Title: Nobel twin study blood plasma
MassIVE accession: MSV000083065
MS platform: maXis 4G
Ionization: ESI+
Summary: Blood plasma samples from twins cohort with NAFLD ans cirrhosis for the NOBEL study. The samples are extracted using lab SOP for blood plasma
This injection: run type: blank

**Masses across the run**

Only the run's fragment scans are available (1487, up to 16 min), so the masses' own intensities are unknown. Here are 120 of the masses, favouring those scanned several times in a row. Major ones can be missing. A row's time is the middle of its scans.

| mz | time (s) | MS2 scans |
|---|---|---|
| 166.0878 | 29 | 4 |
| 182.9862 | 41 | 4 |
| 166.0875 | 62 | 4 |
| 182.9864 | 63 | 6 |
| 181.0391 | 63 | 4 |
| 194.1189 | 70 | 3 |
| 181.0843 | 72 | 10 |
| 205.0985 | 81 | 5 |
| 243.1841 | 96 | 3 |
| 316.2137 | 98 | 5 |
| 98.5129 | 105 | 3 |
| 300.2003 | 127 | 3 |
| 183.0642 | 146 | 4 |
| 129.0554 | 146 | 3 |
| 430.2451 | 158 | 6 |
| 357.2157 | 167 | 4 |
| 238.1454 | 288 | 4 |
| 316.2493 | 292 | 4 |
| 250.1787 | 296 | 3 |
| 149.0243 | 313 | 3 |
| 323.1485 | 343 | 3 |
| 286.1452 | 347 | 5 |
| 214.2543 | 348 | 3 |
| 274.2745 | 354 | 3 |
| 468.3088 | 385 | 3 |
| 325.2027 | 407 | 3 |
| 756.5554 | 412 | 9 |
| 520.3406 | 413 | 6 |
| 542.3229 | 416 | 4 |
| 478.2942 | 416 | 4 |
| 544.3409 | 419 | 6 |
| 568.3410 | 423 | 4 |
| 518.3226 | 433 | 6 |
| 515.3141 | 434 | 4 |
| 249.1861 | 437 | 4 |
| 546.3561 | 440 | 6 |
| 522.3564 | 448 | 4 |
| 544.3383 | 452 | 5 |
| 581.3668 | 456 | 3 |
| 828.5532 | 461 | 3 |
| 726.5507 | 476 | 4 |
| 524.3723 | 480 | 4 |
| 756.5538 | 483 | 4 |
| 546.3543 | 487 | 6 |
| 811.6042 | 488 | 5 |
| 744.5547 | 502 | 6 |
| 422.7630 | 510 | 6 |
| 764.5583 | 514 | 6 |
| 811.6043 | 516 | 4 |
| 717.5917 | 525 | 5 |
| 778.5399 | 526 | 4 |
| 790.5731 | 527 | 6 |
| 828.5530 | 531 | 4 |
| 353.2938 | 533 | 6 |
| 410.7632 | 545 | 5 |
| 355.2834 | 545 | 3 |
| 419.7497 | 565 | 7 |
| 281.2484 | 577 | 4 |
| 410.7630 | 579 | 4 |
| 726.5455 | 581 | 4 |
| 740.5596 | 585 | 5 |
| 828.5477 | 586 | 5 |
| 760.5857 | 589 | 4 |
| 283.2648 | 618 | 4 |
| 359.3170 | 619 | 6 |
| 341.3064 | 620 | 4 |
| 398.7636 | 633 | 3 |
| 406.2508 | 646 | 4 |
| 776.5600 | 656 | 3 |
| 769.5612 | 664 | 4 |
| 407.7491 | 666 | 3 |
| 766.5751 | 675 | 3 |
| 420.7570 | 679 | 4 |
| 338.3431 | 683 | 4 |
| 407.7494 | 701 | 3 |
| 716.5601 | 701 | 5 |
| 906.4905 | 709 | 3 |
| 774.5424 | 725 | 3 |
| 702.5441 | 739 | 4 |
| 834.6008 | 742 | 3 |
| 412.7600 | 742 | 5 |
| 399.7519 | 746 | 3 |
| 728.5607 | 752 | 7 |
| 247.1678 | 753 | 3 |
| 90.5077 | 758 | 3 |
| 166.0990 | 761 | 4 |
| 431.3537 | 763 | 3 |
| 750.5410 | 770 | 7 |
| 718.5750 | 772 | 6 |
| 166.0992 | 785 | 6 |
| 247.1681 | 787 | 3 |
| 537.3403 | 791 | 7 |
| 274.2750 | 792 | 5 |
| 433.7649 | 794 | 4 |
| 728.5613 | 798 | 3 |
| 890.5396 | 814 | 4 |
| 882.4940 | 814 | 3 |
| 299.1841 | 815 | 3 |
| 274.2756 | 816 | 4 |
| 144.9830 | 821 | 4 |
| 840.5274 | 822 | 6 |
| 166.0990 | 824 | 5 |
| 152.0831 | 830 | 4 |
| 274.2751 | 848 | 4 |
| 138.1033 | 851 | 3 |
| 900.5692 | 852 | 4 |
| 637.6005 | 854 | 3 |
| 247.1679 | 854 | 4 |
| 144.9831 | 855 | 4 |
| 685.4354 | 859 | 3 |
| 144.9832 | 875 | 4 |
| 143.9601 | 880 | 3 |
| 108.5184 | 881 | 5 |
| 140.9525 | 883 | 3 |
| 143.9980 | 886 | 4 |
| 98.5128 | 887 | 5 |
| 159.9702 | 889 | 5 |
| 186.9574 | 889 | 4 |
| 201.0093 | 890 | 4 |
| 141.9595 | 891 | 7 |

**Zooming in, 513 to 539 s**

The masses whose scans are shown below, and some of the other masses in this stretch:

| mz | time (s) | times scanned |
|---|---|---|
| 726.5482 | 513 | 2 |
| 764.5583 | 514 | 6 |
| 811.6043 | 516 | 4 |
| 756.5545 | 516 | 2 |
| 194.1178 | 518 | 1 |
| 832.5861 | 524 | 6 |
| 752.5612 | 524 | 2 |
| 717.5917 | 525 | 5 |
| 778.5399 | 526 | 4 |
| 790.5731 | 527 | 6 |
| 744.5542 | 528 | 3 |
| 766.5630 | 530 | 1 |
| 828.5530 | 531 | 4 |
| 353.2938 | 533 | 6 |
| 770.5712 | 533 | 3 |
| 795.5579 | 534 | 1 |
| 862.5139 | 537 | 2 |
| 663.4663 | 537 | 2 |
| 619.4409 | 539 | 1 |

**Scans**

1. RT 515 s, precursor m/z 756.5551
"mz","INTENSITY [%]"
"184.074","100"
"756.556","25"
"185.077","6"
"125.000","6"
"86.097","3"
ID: PC 34:3, C42H78NO8P, [M+H]+; phosphatidylcholine by its class-specific fragments. Only the total of carbons and double bonds is known.
Annotated peaks:
- 125.000 = C2H6O4P+
- 756.556 = precursor

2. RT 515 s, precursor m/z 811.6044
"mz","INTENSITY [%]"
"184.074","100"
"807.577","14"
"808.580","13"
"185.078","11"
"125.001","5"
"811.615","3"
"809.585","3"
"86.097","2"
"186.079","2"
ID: Composition C46H85NO8P+; not identified further. The selected precursor is its M+1 isotope peak.

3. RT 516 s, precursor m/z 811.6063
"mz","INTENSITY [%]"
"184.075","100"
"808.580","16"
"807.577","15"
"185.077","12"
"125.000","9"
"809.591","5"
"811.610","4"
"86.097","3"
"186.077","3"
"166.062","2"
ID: Composition C46H85NO8P+; not identified further. The selected precursor is its M+1 isotope peak.

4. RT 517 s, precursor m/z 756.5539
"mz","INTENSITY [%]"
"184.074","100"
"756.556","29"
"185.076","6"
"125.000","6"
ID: phosphatidylcholine; PC 34:3; C42H78NO8P; [M+H]+. Sum composition; the individual chains are not resolved.
Annotated peaks:
- 125.000 = C2H6O4P+
- 756.556 = precursor

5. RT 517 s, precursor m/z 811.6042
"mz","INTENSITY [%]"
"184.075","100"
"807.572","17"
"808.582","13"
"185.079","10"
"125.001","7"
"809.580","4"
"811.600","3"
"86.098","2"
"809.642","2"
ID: Composition C46H85NO8P+; not identified further. The selected precursor is its M+1 isotope peak.

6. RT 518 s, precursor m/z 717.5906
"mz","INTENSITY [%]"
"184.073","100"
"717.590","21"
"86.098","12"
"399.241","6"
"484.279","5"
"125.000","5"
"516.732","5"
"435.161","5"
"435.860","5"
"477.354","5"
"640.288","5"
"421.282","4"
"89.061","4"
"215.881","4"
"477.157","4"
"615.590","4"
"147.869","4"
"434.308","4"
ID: sphingomyelin; SM 35:1;O2; C40H81N2O6P; [M+H]+.
Annotated peaks:
- 125.000 = C2H6O4P+
- 184.073 = C5H15NO4P+
- 421.282 = C20H42N2O5P+
- 717.590 = precursor

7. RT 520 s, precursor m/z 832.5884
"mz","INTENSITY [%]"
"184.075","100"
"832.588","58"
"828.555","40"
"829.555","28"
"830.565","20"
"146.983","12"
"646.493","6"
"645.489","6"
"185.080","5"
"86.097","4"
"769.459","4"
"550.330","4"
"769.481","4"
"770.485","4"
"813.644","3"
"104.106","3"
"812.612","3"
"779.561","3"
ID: Composition C48H83NO8P+; not identified further. This scan alone may not settle the call.

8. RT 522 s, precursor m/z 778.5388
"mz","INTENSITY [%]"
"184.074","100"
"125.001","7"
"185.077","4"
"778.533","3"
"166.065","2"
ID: Level 3: PC 36:6 | C44H76NO8P | [M+H]+. Sum composition; the individual chains are not resolved.
Annotated peaks:
- 184.074 = C5H15NO4P+

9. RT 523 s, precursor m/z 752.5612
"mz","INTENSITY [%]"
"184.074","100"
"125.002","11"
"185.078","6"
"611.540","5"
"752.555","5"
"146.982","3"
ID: Composition C43H79NO7P+; not identified further. Estimated probability 0.93. Likely class: Glycerophospholipids. This scan alone may not settle the call.
Annotated peaks:
- 184.074 = C5H15NO4P+
- 611.540 = C41H71O3+ (C2H8NO4P lost)
- 752.555 = precursor

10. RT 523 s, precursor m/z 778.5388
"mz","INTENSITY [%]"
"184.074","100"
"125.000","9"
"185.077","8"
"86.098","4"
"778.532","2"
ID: PC 36:6, C44H76NO8P, [M+H]+; phosphatidylcholine by its class-specific fragments.
Annotated peaks:
- 125.000 = C2H6O4P+
- 184.074 = C5H15NO4P+
- 778.532 = precursor

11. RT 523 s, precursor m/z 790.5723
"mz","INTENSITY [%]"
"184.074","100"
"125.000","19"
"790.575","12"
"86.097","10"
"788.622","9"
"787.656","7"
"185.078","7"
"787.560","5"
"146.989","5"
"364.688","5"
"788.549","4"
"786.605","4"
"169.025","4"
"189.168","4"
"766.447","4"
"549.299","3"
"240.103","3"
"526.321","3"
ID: [M+H]+ of PC O-38:7, C46H80NO7P (rule-based lipid annotation). Only the total of carbons and double bonds is known.
Annotated peaks:
- 86.097 = C5H12N+
- 125.000 = C2H6O4P+
- 184.074 = C5H15NO4P+
- 790.575 = precursor

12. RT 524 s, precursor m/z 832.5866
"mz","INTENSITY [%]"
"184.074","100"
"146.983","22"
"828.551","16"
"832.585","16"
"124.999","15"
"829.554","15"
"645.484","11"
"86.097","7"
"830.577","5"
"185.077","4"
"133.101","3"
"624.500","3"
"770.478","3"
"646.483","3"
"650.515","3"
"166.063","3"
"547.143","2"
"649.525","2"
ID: C48H83NO8P+; most likely C48H82NO8P as [M+H]+. No structure assigned. Estimated probability 0.91. Likely class: Glycerophospholipids.
Annotated peaks:
- 86.097 = C5H12N+
- 124.999 = C2H6O4P+
- 184.074 = C5H15NO4P+
- 645.484 = C36H70O7P+ (C12H13NO lost)
- 832.585 = precursor

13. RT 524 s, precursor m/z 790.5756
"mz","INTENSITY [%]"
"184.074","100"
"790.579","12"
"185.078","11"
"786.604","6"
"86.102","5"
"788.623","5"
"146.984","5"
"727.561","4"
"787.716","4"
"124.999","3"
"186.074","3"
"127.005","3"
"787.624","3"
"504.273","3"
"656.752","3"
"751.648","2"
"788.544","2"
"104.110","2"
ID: Probably PC O-38:7, C46H80NO7P, as [M+H]+. Estimated probability 0.75.
Annotated peaks:
- 146.984 = C4H4O4P+
- 184.074 = C5H15NO4P+
- 790.579 = precursor

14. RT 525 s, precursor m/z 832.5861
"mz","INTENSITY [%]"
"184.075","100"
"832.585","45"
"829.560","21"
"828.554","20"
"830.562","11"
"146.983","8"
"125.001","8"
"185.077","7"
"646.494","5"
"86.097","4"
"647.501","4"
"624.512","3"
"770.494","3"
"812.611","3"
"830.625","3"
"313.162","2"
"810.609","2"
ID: C48H83NO8P+; most likely C48H82NO8P as [M+H]+. No structure assigned. Estimated probability 0.91. Likely class: Glycerophospholipids.
Annotated peaks:
- 146.983 = C4H4O4P+
- 184.075 = C12H10NO+
- 646.494 = C39H69NO4P+ (C9H14O4 lost)
- 832.585 = precursor

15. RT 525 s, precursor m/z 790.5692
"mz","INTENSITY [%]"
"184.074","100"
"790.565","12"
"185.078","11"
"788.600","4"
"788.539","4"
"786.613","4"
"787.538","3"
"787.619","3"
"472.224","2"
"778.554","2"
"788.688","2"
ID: Tentative composition C44H82NNaO7P+. This ion alone may not settle the call. Estimated probability 0.85.

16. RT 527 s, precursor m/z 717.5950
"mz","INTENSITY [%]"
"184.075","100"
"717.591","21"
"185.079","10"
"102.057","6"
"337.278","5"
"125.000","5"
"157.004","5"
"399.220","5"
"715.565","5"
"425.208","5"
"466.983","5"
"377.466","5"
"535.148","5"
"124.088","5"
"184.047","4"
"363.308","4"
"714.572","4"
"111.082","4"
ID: Tentatively the lipid SM 35:1;O2 (C40H81N2O6P, [M+H]+). This scan alone may not settle the call. Estimated probability 0.69.
Annotated peaks:
- 125.000 = C2H6O4P+
- 157.004 = C6H6O3P+
- 184.075 = C12H10NO+
- 717.591 = precursor

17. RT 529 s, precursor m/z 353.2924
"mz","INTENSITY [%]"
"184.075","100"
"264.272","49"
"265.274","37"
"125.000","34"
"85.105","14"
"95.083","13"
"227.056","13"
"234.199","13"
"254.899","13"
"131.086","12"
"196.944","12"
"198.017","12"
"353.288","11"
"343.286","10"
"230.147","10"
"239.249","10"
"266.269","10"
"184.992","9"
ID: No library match. No formula scored well. Low-mass fragments fit 131.086 C10H11+.

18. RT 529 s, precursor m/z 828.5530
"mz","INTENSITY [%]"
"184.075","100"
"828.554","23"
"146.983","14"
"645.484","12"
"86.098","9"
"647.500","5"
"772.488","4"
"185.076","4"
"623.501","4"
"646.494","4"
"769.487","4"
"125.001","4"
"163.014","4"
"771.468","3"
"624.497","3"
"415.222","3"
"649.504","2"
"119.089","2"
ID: Tentative composition C48H79NO8P+. Estimated probability 0.50. Likely class: Glycerophospholipids.
Annotated peaks:
- 146.983 = C4H4O4P+
- 184.075 = C12H10NO+
- 645.484 = C36H70O7P+ (C12H9NO lost)
- 646.494 = C39H69NO4P+ (C9H10O4 lost)
- 772.488 = C44H71NO8P+ (C4H8 lost)
- 828.554 = precursor

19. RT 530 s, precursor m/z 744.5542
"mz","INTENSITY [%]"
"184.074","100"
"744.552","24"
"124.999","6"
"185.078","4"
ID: Composition C41H79NO8P+; not identified further. This scan alone may not settle the call.

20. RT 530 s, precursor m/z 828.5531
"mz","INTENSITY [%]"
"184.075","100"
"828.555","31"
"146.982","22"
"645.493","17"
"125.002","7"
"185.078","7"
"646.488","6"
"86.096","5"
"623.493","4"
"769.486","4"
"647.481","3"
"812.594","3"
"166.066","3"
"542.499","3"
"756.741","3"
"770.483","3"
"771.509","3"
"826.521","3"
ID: Tentative composition C48H79NO8P+. Estimated probability 0.50. Likely class: Glycerophospholipids.
Annotated peaks:
- 86.096 = C5H12N+
- 184.075 = C12H10NO+
- 828.555 = precursor

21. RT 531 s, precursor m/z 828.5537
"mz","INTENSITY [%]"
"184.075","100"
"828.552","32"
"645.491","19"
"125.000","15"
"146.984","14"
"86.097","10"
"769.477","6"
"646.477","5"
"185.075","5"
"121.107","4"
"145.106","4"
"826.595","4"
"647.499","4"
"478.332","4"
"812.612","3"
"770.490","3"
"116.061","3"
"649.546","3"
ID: Composition C48H79NO8P+; not identified further. This scan alone may not settle the call.

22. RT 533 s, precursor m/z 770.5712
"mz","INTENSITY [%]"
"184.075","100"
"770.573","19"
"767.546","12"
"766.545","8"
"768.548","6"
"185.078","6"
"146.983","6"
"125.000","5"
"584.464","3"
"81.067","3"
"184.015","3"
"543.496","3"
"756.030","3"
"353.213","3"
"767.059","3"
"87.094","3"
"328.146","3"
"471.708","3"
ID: C43H81NO8P+; most likely C43H80NO8P as [M+H]+. No structure assigned. Estimated probability 0.99. Likely class: Glycerophospholipids.
Annotated peaks:
- 125.000 = C2H6O4P+
- 184.075 = C12H10NO+
- 770.573 = precursor

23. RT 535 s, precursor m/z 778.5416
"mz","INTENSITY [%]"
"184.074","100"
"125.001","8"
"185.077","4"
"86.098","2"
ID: Tentative composition C44H77NO8P+. This scan alone may not settle the call.

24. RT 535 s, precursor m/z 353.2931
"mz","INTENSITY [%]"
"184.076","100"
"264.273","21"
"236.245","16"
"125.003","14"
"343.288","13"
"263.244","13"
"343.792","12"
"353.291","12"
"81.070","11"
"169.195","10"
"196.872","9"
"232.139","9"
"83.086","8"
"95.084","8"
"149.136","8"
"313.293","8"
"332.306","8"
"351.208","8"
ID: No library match. No formula scored well. Low-mass fragments fit 169.195 C12H25+, 83.086 C6H11+, 81.070 C6H9+.

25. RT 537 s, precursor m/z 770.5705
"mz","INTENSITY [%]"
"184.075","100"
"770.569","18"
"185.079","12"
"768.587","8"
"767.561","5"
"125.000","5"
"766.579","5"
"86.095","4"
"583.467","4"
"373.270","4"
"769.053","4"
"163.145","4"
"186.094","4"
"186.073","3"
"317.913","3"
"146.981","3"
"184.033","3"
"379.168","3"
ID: Composition C43H81NO8P+; not identified further.

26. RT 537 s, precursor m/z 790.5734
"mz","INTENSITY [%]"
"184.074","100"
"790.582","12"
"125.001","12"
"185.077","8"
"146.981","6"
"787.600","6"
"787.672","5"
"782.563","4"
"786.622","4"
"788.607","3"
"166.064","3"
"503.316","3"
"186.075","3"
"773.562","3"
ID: Probably PC O-38:7, C46H80NO7P, as [M+H]+. Estimated probability 0.75.
Annotated peaks:
- 125.001 = C2H6O4P+
- 184.074 = C5H15NO4P+
- 790.582 = precursor

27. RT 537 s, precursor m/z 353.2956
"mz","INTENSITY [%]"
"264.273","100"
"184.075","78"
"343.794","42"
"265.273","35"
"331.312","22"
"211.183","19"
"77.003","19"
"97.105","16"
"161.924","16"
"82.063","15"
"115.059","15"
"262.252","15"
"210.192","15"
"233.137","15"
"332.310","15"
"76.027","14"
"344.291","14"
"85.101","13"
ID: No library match. No formula scored well. Low-mass fragments fit 85.101 C6H13+.

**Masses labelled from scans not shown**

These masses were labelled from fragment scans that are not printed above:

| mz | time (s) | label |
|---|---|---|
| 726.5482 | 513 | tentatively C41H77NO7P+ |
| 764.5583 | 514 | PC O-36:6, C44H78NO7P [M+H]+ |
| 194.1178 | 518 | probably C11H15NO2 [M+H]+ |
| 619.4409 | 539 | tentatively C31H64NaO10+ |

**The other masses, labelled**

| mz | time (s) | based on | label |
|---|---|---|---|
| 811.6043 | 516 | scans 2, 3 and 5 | perhaps an isotope peak of C46H85NO8P+ |
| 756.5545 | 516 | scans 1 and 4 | PC 34:3, C42H78NO8P [M+H]+ |
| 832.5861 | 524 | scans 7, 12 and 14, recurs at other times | probably C48H82NO8P [M+H]+ (perhaps background, or a peak's tail) |
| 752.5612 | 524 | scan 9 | probably C43H79NO7P+ |
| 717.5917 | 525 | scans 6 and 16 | SM 35:1;O2, C40H81N2O6P [M+H]+ |
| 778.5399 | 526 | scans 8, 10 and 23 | PC 36:6, C44H76NO8P [M+H]+ |
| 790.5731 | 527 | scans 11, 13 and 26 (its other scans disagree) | PC O-38:7, C46H80NO7P [M+H]+ |
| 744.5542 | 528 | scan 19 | probably C41H79NO8P+ |
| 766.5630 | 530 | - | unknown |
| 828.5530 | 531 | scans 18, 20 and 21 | tentatively C48H79NO8P+ |
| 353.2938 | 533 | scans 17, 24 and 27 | unknown |
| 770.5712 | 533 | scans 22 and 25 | probably C43H80NO8P [M+H]+ |
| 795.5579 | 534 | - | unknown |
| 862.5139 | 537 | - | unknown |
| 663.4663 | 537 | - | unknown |